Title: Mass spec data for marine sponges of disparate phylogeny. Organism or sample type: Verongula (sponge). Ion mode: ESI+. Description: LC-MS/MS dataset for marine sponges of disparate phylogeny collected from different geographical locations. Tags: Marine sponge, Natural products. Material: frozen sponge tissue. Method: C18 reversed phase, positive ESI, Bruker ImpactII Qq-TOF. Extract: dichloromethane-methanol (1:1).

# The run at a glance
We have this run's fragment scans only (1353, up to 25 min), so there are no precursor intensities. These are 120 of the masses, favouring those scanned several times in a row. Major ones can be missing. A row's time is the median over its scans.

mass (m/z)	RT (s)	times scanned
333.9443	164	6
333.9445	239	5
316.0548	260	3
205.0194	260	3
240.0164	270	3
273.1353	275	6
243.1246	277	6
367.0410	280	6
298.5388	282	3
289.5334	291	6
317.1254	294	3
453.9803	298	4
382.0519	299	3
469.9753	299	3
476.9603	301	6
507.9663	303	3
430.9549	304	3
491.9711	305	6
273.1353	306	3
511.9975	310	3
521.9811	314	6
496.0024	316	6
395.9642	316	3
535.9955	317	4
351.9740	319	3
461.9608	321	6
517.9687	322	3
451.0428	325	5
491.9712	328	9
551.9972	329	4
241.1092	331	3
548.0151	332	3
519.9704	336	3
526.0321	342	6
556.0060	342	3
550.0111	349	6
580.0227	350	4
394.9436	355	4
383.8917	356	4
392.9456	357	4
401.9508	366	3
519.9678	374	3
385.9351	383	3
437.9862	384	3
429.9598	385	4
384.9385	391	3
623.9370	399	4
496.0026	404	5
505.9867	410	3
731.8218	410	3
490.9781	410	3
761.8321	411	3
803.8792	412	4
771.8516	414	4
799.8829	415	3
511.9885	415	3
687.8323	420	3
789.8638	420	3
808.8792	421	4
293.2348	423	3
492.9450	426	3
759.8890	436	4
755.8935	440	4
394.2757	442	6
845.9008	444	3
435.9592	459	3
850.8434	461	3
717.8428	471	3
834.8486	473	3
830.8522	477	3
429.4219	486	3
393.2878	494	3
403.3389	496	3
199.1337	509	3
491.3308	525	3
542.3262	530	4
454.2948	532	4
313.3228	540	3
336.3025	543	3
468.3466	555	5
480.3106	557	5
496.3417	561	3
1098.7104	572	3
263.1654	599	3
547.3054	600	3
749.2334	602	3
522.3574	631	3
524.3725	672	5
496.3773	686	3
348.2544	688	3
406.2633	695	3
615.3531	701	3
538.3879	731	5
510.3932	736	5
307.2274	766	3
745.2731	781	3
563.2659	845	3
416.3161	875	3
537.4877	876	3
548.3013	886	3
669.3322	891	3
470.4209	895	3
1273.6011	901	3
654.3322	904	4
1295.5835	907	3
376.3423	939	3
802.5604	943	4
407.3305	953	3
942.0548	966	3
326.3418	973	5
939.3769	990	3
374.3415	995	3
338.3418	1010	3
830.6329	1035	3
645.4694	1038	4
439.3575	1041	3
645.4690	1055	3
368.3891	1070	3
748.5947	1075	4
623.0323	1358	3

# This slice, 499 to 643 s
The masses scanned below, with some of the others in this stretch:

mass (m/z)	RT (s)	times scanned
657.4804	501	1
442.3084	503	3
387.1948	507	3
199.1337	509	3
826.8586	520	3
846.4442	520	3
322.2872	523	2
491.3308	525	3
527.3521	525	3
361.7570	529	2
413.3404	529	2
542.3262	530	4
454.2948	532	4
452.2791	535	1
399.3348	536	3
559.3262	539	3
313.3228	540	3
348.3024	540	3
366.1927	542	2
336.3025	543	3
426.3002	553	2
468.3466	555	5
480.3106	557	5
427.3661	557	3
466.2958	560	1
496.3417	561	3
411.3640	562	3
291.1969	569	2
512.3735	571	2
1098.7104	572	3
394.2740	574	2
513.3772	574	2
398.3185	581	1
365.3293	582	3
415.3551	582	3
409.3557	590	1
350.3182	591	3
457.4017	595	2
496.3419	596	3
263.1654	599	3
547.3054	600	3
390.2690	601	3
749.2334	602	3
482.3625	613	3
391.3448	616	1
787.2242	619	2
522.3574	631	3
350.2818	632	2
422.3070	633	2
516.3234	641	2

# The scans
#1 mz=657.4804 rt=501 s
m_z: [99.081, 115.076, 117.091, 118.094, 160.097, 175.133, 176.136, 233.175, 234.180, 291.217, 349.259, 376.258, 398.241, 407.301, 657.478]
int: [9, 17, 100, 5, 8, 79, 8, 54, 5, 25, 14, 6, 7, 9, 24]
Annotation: Likely PPG (11), CC(O)COC(C)COC(C)COC(C)COC(C)COC(C)COC(C)COC(C)COC(C)COC(C)COC(C)CO (C33H68O12, [M+H]+). (p = 0.81). Class: Organooxygen compounds.
Annotated peaks: m/z 657.478 C33H69O12+ (precursor); m/z 407.301 C21H43O7+; m/z 349.259 C18H37O6+; m/z 291.217 C15H31O5+; m/z 233.175 C12H25O4+; m/z 175.133 C9H19O3+; m/z 117.091 C6H13O2+; m/z 115.076 C6H11O2+; m/z 99.081 C6H11O+
Ranked candidates for C33H68O12 [M+H]+: PPG (11), CC(O)COC(C)COC(C)COC(C)COC(C)COC(C)COC(C)COC(C)COC(C)COC(C)COC(C)CO: 0.81; something else: 0.19

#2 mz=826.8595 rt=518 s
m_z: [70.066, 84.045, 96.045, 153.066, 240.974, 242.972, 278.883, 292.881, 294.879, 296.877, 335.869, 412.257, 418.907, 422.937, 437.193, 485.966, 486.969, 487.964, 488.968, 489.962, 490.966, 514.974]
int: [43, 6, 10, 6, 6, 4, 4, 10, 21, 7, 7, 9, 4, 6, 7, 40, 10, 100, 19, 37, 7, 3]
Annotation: Small ions: 84.045 C4H6NO+, 70.066 C4H8N+. Commonly read as 70.066 (proline immonium), though other structures fit.

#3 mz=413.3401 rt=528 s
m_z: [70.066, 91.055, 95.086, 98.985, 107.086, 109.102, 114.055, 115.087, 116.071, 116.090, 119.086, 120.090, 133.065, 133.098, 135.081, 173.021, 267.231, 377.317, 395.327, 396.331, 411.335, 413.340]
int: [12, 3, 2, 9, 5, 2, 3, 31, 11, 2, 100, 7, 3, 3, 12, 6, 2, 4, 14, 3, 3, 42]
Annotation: Neutral losses: H2O to 395.327. Formula candidates: C23H45N2O4+, score 0.58. If right, neutral C23H44N2O4, [M+H]+. Under C23H45N2O4+: fragments: 395.327 C23H43N2O3+, 377.317 C23H41N2O2+, 135.081 C9H11O+, 119.086 C9H11+, 116.071 C5H10NO2+, 115.087 C5H11N2O+, 107.086 C8H11+, 70.066 C4H8N+.

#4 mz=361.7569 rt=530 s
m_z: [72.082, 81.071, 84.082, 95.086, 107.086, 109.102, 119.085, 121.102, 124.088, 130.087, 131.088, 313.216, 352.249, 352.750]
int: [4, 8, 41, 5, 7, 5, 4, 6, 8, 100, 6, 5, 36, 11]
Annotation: Small ions: 121.102 C9H13+, 109.102 C8H13+, 107.086 C8H11+, 84.082 C5H10N+, 81.071 C6H9+. Commonly read as 84.082 (lysine or pipecolate immonium), though other structures fit.

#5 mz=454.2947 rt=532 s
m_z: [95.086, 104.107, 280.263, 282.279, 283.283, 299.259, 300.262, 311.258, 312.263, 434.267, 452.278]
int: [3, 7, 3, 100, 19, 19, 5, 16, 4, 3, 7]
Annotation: [M+H]+ of C21H44NO7P; a weak lead is GPNAE 16:0, CCCCCCCCCCCCCCCC(=O)NCCOP(=O)(O)OCC(O)CO or something close to it. This scan alone may not settle the call. (p = 0.60).
Annotated peaks: m/z 311.258 C19H35O3+; m/z 299.259 C18H35O3+ (loss of C3H10NO4P); m/z 282.279 C18H36NO+ (loss of C3H9O6P); m/z 104.107 C5H14NO+
Ranked candidates for C21H44NO7P [M+H]+: GPNAE 16:0, CCCCCCCCCCCCCCCC(=O)NCCOP(=O)(O)OCC(O)CO: 0.28; CCCCCCCCCCCCCCCC(=O)C(CN)OP(=O)(O)OCC(O)CO: 0.08; CCC(C)CCCCCCCCCCC(=O)OCC(O)COP(=O)(O)OCCNC: 0.07; something else: 0.57

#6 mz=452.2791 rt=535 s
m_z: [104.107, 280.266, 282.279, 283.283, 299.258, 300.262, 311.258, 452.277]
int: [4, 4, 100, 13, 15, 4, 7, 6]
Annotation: A weak lead: LPE 16:1, C21H42NO7P, [M+H]+. This scan alone may not settle the call. (p = 0.52).
Annotated peaks: m/z 452.277 C21H43NO7P+ (precursor); m/z 311.258 C19H35O3+ (loss of C2H8NO4P); m/z 299.258 C18H35O3+ (loss of C3H8NO4P); m/z 282.279 C18H36NO+ (loss of C3H7O6P); m/z 104.107 C5H14NO+

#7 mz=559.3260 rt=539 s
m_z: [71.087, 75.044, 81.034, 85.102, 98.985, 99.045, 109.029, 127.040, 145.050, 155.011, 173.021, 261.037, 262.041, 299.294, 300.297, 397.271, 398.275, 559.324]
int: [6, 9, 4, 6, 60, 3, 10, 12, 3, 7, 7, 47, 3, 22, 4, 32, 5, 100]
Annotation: Neutral losses: C6H10O5 to 397.271. Small ions: 85.102 C6H13+, 75.044 C3H7O2+, 71.087 C5H11+. Formula candidates: C30H48NaO8+, score 0.22; C25H52O11P+, score 0.17.

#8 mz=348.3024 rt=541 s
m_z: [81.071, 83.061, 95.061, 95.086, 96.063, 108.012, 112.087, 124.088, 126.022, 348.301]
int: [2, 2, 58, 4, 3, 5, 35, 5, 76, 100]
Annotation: Composition C21H38N3O+; not identified further. (p = 1.00). Class: Fatty Acyls.
Annotated peaks: m/z 348.301 C21H38N3O+ (precursor); m/z 124.088 C6H10N3+; m/z 112.087 C5H10N3+; m/z 95.086 C7H11+; m/z 95.061 C5H7N2+

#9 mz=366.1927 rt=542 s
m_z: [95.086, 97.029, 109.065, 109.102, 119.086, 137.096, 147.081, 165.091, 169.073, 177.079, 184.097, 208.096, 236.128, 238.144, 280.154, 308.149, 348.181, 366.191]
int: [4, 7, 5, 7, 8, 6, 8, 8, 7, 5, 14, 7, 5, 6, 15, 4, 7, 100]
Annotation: C19H28NO6+; most likely C19H27NO6 as [M+H]+. No structure assigned. (p = 0.78).
Annotated peaks: m/z 366.191 C19H28NO6+ (precursor); m/z 348.181 C19H26NO5+ (loss of H2O); m/z 308.149 C16H22NO5+ (loss of C3H6O); m/z 280.154 C15H22NO4+ (loss of C4H6O2); m/z 238.144 C13H20NO3+ (loss of C6H8O3); m/z 236.128 C13H18NO3+ (loss of C6H10O3); m/z 208.096 C11H14NO3+ (loss of C8H14O3); m/z 184.097 C9H14NO3+ (loss of C10H14O3); m/z 165.091 C10H13O2+; m/z 147.081 C10H11O+; m/z 137.096 C9H13O+; m/z 119.086 C9H11+; m/z 109.102 C8H13+; m/z 109.065 C7H9O+; m/z 97.029 C5H5O2+; m/z 95.086 C7H11+

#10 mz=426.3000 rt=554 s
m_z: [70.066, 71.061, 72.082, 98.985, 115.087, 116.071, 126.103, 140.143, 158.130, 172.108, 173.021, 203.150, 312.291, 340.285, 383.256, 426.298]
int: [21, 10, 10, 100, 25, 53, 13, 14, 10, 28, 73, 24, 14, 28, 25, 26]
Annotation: Likely the lipid LPE O-15:0 (C20H44NO6P, [M+H]+). This scan alone may not settle the call. (p = 0.75).
Annotated peaks: m/z 426.298 C20H45NO6P+ (precursor); m/z 383.256 C18H40O6P+ (loss of C2H5N); m/z 340.285 C20H38NO3+; m/z 312.291 C19H38NO2+; m/z 173.021 C3H10O6P+; m/z 140.143 C9H18N+; m/z 116.071 C5H10NO2+; m/z 98.985 H4O4P+; m/z 72.082 C4H10N+; m/z 70.066 C4H8N+

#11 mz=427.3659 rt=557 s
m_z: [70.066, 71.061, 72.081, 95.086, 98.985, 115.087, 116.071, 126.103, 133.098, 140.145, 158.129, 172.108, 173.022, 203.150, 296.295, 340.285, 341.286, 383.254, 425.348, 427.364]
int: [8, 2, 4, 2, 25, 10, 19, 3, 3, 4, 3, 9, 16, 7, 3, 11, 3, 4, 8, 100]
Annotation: C23H47N4O3+; most likely C23H46N4O3 as [M+H]+. No structure assigned. This scan alone may not settle the call. (p = 0.73).
Annotated peaks: m/z 427.364 C23H47N4O3+ (precursor); m/z 340.285 C20H38NO3+ (loss of C3H9N3); m/z 296.295 C19H38NO+ (loss of C4H9N3O2); m/z 203.150 C8H19N4O2+; m/z 172.108 C7H14N3O2+; m/z 158.129 C7H16N3O+; m/z 140.145 C9H18N+; m/z 133.098 C5H13N2O2+; m/z 126.103 C6H12N3+; m/z 116.071 C5H10NO2+; m/z 115.087 C5H11N2O+; m/z 95.086 C7H11+; m/z 72.081 C4H10N+; m/z 71.061 C3H7N2+; m/z 70.066 C4H8N+
Ranked candidates for C23H46N4O3 [M+H]+: CCCCCCCCCCCCCCCC(=O)NC(CCCCN=C(N)N)C(=O)O (in silico): 0.14; CCCCCCCCCCCCCCCC(=O)N(C)C(CCCN=C(N)N)C(=O)O: 0.05; CCCCCCCCCCCCCCCC(=O)NC(CCCN=C(N)N)C(=O)OC: 0.04; something else: 0.77

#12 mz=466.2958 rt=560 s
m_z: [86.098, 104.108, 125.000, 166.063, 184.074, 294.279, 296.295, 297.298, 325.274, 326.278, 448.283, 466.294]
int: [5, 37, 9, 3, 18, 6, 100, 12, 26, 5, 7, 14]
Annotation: Composition C22H45NO7P+; not identified further. (p = 0.93). Class: Glycerophospholipids. This scan alone may not settle the call.
Annotated peaks: m/z 466.294 C22H45NO7P+ (precursor); m/z 448.283 C22H43NO6P+ (loss of H2O); m/z 325.274 C20H37O3+ (loss of C2H8NO4P); m/z 296.295 C19H38NO+ (loss of C3H7O6P); m/z 294.279 C19H36NO+ (loss of C3H9O6P); m/z 184.074 C5H15NO4P+; m/z 125.000 C2H6O4P+; m/z 104.108 C5H14NO+; m/z 86.098 C5H12N+

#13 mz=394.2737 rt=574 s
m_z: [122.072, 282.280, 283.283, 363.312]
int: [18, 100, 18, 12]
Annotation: C19H41NO5P+; most likely C19H40NO5P as [M+H]+. No structure assigned. (p = 0.71).
Annotated peaks: m/z 282.280 C18H36NO+ (loss of CH5O4P)
Ranked candidates for C19H40NO5P [M+H]+: 2-(hexadecanoylamino)ethyl methyl hydrogen phosphate, CCCCCCCCCCCCCCCC(=O)NCCOP(=O)(O)OC: 0.40; something else: 0.60

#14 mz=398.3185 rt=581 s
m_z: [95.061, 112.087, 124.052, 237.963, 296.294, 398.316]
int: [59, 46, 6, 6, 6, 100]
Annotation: C25H40N3O+; most likely C25H39N3O as [M+H]+. No structure assigned. This scan alone may not settle the call. (p = 0.79).
Annotated peaks: m/z 398.316 C25H40N3O+ (precursor); m/z 124.052 C5H6N3O+; m/z 112.087 C5H10N3+; m/z 95.061 C5H7N2+

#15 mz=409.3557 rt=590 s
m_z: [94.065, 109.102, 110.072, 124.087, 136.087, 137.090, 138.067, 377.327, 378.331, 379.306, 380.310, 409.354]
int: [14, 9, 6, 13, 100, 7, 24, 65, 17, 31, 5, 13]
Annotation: Best ion formula, uncertain: C23H45N4O2+. (p = 0.53).
Annotated peaks: m/z 409.354 C23H45N4O2+ (precursor); m/z 379.306 C21H39N4O2+ (loss of C2H6); m/z 377.327 C22H41N4O+ (loss of CH4O); m/z 138.067 C6H8N3O+; m/z 136.087 C7H10N3+; m/z 124.087 C6H10N3+; m/z 110.072 C5H8N3+; m/z 109.102 C8H13+; m/z 94.065 C6H8N+

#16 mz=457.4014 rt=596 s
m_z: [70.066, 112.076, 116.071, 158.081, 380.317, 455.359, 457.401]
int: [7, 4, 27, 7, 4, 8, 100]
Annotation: Small ions: 116.071 C5H10NO2+, 70.066 C4H8N+. Commonly read as 70.066 (proline immonium), though other structures fit. Formula candidates: C26H53N2O4+, score 0.39.

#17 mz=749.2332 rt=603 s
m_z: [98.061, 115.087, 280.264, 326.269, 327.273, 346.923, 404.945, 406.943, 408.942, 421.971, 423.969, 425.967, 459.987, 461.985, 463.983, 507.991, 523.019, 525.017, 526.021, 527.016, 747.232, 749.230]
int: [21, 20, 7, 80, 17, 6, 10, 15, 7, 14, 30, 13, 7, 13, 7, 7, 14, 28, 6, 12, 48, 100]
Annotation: Small ions: 115.087 C5H11N2O+.

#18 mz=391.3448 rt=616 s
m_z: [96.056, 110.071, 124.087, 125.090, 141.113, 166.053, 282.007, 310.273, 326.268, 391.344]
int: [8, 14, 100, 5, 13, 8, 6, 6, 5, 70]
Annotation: Best ion formula, uncertain: C23H43N4O+. (p = 0.65).
Annotated peaks: m/z 391.344 C23H43N4O+ (precursor); m/z 141.113 C6H13N4+; m/z 124.087 C6H10N3+; m/z 110.071 C5H8N3+; m/z 96.056 C4H6N3+
Ranked candidates for C23H42N4O [M+H]+: CCCCCCC=CCCCCCCCCC(=O)NCCCc1cnc(N)[nH]1 (in silico): 0.14; something else: 0.86

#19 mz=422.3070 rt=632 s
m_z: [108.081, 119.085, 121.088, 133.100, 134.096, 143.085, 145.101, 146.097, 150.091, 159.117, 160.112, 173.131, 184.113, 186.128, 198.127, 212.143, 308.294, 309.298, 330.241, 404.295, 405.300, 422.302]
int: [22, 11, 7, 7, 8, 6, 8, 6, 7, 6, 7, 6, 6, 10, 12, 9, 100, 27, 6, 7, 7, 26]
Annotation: Formula candidates: C28H40NO2+, score 0.86. If right, neutral C28H39NO2, [M+H]+. Under C28H40NO2+: fragments: 404.295 C28H38NO+, 330.241 C21H32NO2+, 212.143 C15H18N+, 198.127 C14H16N+, 186.128 C13H16N+, 184.113 C13H14N+, 173.131 C13H17+, 160.112 C11H14N+, 159.117 C12H15+, 150.091 C9H12NO+, 146.097 C10H12N+, 145.101 C11H13+, 143.085 C11H11+, 134.096 C9H12N+, 133.100 C10H13+, 119.085 C9H11+, 108.081 C7H10N+.

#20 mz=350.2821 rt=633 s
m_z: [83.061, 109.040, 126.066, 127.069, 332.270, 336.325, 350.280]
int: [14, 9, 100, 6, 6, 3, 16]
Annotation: C20H36N3O2+; most likely C20H35N3O2 as [M+H]+. No structure assigned. (p = 0.74).
Annotated peaks: m/z 350.280 C20H36N3O2+ (precursor); m/z 332.270 C20H34N3O+ (loss of H2O); m/z 126.066 C5H8N3O+; m/z 109.040 C5H5N2O+; m/z 83.061 C4H7N2+
Ranked candidates for C20H35N3O2 [M+H]+: CCCCCCCCCCCCCCC(=O)Nc1ccn(C)c(=O)n1 (in silico): 0.14; something else: 0.86

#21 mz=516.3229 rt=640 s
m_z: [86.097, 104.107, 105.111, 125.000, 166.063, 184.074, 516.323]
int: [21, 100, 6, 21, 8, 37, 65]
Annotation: Small ions: 104.107 C5H14NO+, 86.097 C5H12N+. Commonly read as 104.107 (choline), though other structures fit.

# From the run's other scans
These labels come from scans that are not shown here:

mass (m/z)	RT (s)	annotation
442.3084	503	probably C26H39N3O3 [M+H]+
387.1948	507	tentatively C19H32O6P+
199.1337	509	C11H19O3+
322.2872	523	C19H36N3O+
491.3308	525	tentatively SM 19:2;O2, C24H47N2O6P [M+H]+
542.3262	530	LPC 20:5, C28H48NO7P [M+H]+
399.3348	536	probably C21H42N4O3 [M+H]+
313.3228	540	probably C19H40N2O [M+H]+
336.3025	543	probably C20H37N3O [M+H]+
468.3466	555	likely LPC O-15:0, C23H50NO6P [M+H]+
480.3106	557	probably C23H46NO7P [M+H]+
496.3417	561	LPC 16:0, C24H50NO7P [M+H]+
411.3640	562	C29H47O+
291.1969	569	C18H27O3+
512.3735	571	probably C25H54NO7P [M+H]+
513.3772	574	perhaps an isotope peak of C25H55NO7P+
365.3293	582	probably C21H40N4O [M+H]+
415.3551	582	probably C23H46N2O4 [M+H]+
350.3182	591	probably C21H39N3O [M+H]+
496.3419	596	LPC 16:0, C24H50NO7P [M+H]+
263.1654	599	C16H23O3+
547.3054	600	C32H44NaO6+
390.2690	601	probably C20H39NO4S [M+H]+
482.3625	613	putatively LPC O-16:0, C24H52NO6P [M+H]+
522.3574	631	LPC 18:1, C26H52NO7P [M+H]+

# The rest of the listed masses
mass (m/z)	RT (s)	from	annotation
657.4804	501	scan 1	likely PPG (11), C33H68O12 [M+H]+, usually a lab contaminant
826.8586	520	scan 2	not assigned
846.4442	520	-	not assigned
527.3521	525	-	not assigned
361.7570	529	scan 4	not assigned
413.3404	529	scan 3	not assigned
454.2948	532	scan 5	tentatively GPNAE 16:0 or an isomer, C21H44NO7P [M+H]+
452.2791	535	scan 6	tentatively LPE 16:1, C21H42NO7P [M+H]+
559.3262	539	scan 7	not assigned
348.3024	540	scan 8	C21H38N3O+
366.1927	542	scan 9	probably C19H27NO6 [M+H]+
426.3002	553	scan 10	likely LPE O-15:0, C20H44NO6P [M+H]+
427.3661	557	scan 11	probably C23H46N4O3 [M+H]+
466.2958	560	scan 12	probably C22H45NO7P+
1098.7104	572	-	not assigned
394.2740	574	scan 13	probably C19H40NO5P [M+H]+
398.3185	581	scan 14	probably C25H39N3O [M+H]+
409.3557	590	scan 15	tentatively C23H45N4O2+
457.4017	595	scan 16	not assigned
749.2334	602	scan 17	not assigned
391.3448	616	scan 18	tentatively C23H43N4O+
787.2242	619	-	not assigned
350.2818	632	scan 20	probably C20H35N3O2 [M+H]+
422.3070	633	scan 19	not assigned
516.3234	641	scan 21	not assigned